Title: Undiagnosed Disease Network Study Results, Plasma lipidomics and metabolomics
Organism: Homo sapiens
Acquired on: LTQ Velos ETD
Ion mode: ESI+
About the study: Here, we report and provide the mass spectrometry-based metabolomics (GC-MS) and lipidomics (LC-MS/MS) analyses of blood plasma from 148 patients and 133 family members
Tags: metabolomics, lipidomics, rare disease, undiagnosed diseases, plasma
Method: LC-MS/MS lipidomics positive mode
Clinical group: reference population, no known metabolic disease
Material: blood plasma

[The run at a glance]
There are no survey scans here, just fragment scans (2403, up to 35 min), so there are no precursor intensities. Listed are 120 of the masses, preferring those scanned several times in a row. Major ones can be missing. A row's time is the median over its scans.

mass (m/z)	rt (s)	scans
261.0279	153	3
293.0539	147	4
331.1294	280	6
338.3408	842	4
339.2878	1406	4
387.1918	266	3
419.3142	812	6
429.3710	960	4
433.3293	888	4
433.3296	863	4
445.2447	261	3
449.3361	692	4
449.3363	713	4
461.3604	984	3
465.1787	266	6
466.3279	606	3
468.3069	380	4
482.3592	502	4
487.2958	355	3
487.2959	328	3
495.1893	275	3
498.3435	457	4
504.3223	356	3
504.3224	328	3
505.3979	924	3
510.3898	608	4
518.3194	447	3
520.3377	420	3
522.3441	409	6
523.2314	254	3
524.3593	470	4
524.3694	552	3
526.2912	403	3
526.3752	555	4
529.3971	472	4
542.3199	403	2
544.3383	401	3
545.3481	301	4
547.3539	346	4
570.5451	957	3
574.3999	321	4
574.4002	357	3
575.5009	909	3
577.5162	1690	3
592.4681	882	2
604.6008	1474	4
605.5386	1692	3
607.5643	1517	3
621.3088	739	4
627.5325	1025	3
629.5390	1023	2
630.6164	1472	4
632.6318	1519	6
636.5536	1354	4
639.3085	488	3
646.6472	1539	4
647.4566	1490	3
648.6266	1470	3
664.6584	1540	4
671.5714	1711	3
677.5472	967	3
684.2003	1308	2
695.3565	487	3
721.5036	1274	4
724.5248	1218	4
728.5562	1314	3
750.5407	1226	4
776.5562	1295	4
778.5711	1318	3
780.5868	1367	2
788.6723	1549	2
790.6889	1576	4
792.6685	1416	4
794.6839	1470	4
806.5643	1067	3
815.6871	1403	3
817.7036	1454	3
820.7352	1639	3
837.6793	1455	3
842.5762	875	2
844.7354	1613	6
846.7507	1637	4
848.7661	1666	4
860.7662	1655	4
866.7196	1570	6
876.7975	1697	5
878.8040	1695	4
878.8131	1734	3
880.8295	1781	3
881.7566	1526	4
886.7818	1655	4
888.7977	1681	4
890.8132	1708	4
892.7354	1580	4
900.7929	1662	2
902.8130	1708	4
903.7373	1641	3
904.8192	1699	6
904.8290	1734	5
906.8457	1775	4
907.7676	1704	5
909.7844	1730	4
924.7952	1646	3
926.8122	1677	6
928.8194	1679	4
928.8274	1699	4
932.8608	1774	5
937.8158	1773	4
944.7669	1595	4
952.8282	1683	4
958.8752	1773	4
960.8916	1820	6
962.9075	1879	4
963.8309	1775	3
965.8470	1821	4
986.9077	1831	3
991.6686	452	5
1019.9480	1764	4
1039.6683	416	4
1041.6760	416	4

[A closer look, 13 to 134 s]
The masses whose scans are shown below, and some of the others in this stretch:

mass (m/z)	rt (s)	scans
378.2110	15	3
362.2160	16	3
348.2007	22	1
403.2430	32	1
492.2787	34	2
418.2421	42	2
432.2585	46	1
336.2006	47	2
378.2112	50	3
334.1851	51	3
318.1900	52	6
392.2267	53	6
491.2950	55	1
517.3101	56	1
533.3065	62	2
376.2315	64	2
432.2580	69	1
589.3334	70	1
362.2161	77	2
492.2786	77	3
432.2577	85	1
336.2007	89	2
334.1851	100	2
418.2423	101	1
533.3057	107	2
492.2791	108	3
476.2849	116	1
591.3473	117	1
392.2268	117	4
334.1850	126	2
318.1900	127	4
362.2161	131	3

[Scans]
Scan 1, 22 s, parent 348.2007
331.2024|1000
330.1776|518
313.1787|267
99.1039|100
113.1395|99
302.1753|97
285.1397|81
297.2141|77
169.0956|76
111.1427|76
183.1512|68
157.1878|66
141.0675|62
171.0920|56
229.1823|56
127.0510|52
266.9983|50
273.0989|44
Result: Ion formula probably C16H30NO7+. This scan alone may not settle the call. Much of the strong signal is not assigned to this ion.

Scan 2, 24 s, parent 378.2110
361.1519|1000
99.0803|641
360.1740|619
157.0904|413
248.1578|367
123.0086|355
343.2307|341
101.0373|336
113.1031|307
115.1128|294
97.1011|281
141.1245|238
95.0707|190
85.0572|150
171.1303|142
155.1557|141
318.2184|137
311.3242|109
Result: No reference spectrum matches. No formula scored well. By mass alone: 99.0803 C6H11O+, 97.1011 C7H13+.

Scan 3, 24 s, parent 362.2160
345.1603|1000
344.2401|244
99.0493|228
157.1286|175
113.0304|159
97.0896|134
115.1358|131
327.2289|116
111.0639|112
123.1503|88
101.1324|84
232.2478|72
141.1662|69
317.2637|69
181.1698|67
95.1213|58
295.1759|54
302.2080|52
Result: Ion formula C17H32NO7+; adduct and structure open. This scan alone may not settle the call. Much of the strong signal is not assigned to this ion.

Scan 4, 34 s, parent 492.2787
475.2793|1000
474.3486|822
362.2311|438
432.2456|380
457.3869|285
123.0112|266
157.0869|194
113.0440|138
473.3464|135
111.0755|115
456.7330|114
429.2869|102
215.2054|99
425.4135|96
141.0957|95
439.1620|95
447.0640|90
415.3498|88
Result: Ion formula C23H42NO10+; adduct and structure open. This scan alone may not settle the call.

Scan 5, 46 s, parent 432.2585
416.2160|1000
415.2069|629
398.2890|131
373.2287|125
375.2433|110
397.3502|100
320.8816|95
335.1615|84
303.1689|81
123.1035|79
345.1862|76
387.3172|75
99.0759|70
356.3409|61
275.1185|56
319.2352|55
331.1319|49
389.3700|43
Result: Ion formula probably C21H38NO8+. This scan alone may not settle the call. Much of the strong signal is not assigned to this ion.

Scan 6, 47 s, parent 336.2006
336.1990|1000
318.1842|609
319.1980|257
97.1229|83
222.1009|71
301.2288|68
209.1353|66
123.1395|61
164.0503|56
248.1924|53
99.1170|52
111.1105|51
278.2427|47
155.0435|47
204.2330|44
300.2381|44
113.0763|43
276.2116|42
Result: Ion formula probably C15H30NO7+. This ion alone may not settle the call.

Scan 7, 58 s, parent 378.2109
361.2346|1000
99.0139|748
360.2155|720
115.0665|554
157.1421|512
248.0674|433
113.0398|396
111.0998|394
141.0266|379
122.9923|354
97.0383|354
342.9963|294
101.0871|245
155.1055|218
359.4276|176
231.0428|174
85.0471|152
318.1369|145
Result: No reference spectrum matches. No formula scored well.

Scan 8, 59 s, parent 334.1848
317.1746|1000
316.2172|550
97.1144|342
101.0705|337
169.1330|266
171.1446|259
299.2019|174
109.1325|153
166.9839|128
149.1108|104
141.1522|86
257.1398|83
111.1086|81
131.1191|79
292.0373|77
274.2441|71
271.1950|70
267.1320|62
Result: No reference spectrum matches. No formula scored well. By mass alone: 169.1330 C9H17N2O+, 101.0705 C4H9N2O+.

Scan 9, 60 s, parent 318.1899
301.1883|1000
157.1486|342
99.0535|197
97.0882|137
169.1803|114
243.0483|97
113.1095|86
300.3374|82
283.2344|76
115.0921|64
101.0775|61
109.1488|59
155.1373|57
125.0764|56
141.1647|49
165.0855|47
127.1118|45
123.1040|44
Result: Ion formula C15H28NO6+; adduct and structure open. This scan alone may not settle the call.
Peaks: 127.1118 C8H15O+

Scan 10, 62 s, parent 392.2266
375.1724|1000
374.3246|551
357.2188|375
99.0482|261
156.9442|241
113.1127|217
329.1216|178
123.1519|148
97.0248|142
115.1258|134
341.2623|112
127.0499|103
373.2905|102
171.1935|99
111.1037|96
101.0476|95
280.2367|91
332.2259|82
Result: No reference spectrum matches. No formula scored well. By mass alone: 127.0499 C5H7N2O2+.

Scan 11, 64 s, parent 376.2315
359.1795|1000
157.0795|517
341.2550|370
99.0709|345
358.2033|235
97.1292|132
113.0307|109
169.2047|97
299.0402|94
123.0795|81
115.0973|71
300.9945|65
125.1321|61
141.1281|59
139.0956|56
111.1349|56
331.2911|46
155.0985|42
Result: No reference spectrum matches. No formula scored well. By mass alone: 125.1321 C9H17+, 115.0973 C4H11N4+.

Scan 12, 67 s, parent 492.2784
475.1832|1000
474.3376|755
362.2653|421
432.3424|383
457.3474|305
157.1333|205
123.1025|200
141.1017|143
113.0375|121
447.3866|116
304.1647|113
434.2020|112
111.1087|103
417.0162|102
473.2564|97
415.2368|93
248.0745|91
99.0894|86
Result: Ion formula C23H42NO10+; adduct and structure open. This scan alone may not settle the call. Much of the strong signal is not assigned to this ion.

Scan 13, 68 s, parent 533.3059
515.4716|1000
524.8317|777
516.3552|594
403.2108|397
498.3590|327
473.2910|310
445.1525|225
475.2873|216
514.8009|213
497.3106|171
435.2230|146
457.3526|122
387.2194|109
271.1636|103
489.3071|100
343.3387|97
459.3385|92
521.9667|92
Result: Ion formula probably C28H46NaO8+. This scan alone may not settle the call. Much of the strong signal is not assigned to this ion.

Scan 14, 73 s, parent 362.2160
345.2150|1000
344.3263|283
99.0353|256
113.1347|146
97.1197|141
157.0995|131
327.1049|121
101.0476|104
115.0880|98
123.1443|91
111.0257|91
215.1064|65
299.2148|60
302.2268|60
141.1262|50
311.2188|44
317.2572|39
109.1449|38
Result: Ion formula C17H32NO7+; adduct and structure open. This scan alone may not settle the call.
Peaks: 141.1262 C9H17O+; 215.1064 C14H15O2+

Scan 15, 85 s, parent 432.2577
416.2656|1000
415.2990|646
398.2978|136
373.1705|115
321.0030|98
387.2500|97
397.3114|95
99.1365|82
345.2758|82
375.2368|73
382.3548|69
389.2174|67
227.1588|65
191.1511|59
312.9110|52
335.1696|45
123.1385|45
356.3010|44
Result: Ion formula probably C21H38NO8+. This scan alone may not settle the call.

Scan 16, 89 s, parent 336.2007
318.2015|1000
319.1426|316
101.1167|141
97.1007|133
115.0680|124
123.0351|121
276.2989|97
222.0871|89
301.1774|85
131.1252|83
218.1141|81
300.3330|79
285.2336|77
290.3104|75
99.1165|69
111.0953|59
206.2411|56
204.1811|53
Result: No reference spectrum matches. No formula scored well. By mass alone: 99.1165 C7H15+, 97.1007 C7H13+.

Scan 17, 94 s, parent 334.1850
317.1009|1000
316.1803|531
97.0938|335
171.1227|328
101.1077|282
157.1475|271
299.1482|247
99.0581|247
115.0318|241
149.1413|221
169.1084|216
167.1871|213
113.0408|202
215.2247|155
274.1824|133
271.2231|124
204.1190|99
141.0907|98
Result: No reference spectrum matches. No formula scored well. Losses from the precursor: H2O + NH3 to 299.1482. By mass alone: 141.0907 C8H13O2+, 101.1077 C5H13N2+.

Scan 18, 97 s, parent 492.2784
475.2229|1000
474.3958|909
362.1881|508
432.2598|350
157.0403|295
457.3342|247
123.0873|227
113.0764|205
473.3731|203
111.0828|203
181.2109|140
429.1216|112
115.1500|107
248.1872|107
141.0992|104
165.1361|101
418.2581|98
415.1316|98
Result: Ion formula C23H42NO10+; adduct and structure open. This scan alone may not settle the call. Much of the strong signal is not assigned to this ion.

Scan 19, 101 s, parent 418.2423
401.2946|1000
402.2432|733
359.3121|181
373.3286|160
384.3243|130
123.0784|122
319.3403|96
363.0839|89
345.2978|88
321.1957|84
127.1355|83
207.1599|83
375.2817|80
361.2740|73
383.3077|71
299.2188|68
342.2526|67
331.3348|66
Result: Ion formula probably C20H36NO8+. This scan alone may not settle the call. Much of the strong signal is not assigned to this ion.

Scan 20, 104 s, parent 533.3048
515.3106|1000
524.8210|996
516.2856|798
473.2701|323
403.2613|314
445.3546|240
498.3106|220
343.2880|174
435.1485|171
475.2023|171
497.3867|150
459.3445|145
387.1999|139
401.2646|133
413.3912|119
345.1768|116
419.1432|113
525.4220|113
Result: Ion formula C25H45N2O10+; adduct and structure open. This ion alone may not settle the call.

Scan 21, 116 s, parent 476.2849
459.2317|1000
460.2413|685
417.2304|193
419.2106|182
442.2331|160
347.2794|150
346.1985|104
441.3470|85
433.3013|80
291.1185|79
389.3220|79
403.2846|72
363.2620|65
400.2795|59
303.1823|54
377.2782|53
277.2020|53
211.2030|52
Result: Ion formula probably C23H42NO9+. This scan alone may not settle the call. Much of the strong signal is not assigned to this ion.

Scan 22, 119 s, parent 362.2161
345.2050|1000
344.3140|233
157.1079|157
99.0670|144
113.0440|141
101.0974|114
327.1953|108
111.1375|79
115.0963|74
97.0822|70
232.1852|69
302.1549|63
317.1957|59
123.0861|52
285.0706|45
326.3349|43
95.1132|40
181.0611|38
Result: Ion formula C17H32NO7+; adduct and structure open. This scan alone may not settle the call. Much of the strong signal is not assigned to this ion.

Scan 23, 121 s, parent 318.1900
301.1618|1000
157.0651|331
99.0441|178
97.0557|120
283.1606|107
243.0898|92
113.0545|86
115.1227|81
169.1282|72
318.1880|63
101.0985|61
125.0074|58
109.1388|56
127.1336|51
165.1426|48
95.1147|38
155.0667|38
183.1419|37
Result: Ion formula probably C15H28NO6+. This scan alone may not settle the call.

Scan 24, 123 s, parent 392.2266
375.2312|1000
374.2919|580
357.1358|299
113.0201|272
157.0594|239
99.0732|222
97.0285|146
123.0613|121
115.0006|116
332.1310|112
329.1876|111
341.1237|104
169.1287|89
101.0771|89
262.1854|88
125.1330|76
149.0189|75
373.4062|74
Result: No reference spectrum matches. No formula scored well. By mass alone: 97.0285 C5H5O2+.

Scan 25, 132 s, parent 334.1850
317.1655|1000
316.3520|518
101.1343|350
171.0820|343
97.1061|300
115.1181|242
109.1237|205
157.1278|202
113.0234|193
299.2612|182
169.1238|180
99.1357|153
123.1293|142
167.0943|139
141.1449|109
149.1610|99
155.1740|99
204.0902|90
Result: Ion formula C15H28NO7+; adduct and structure open. This scan alone may not settle the call. Much of the strong signal is not assigned to this ion.

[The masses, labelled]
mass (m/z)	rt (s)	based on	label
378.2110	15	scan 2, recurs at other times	unknown (perhaps background, or a peak's tail)
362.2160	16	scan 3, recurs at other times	probably C17H32NO7+ (the spectrum may be mixed) (perhaps background, or a peak's tail)
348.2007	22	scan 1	tentatively C16H30NO7+ (the spectrum may be mixed)
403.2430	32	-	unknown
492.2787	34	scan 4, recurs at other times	probably C23H42NO10+ (perhaps background, or a peak's tail)
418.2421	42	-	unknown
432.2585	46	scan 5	tentatively C21H38NO8+ (the spectrum may be mixed)
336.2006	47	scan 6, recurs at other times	tentatively C15H30NO7+ (perhaps background, or a peak's tail)
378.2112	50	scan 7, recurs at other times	unknown (perhaps background, or a peak's tail)
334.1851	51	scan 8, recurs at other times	unknown (perhaps background, or a peak's tail)
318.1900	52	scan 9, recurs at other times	probably C15H28NO6+ (perhaps background, or a peak's tail)
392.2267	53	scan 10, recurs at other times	unknown (perhaps background, or a peak's tail)
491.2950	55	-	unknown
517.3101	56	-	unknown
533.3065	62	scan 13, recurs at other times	tentatively C28H46NaO8+ (the spectrum may be mixed) (perhaps background, or a peak's tail)
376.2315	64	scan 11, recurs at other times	unknown (perhaps background, or a peak's tail)
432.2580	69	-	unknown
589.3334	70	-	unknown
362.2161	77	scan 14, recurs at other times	probably C17H32NO7+ (perhaps background, or a peak's tail)
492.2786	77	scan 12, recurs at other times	probably C23H42NO10+ (the spectrum may be mixed) (perhaps background, or a peak's tail)
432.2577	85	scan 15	tentatively C21H38NO8+
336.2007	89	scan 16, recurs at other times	unknown (perhaps background, or a peak's tail)
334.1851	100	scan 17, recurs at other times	unknown (perhaps background, or a peak's tail)
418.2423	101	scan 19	tentatively C20H36NO8+ (the spectrum may be mixed)
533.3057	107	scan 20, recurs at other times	probably C25H45N2O10+ (perhaps background, or a peak's tail)
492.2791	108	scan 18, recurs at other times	probably C23H42NO10+ (the spectrum may be mixed) (perhaps background, or a peak's tail)
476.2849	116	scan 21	tentatively C23H42NO9+ (the spectrum may be mixed)
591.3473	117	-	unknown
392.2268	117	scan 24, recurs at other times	unknown (perhaps background, or a peak's tail)
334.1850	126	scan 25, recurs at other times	probably C15H28NO7+ (the spectrum may be mixed) (perhaps background, or a peak's tail)
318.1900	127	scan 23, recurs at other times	tentatively C15H28NO6+ (perhaps background, or a peak's tail)
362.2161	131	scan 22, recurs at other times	probably C17H32NO7+ (the spectrum may be mixed) (perhaps background, or a peak's tail)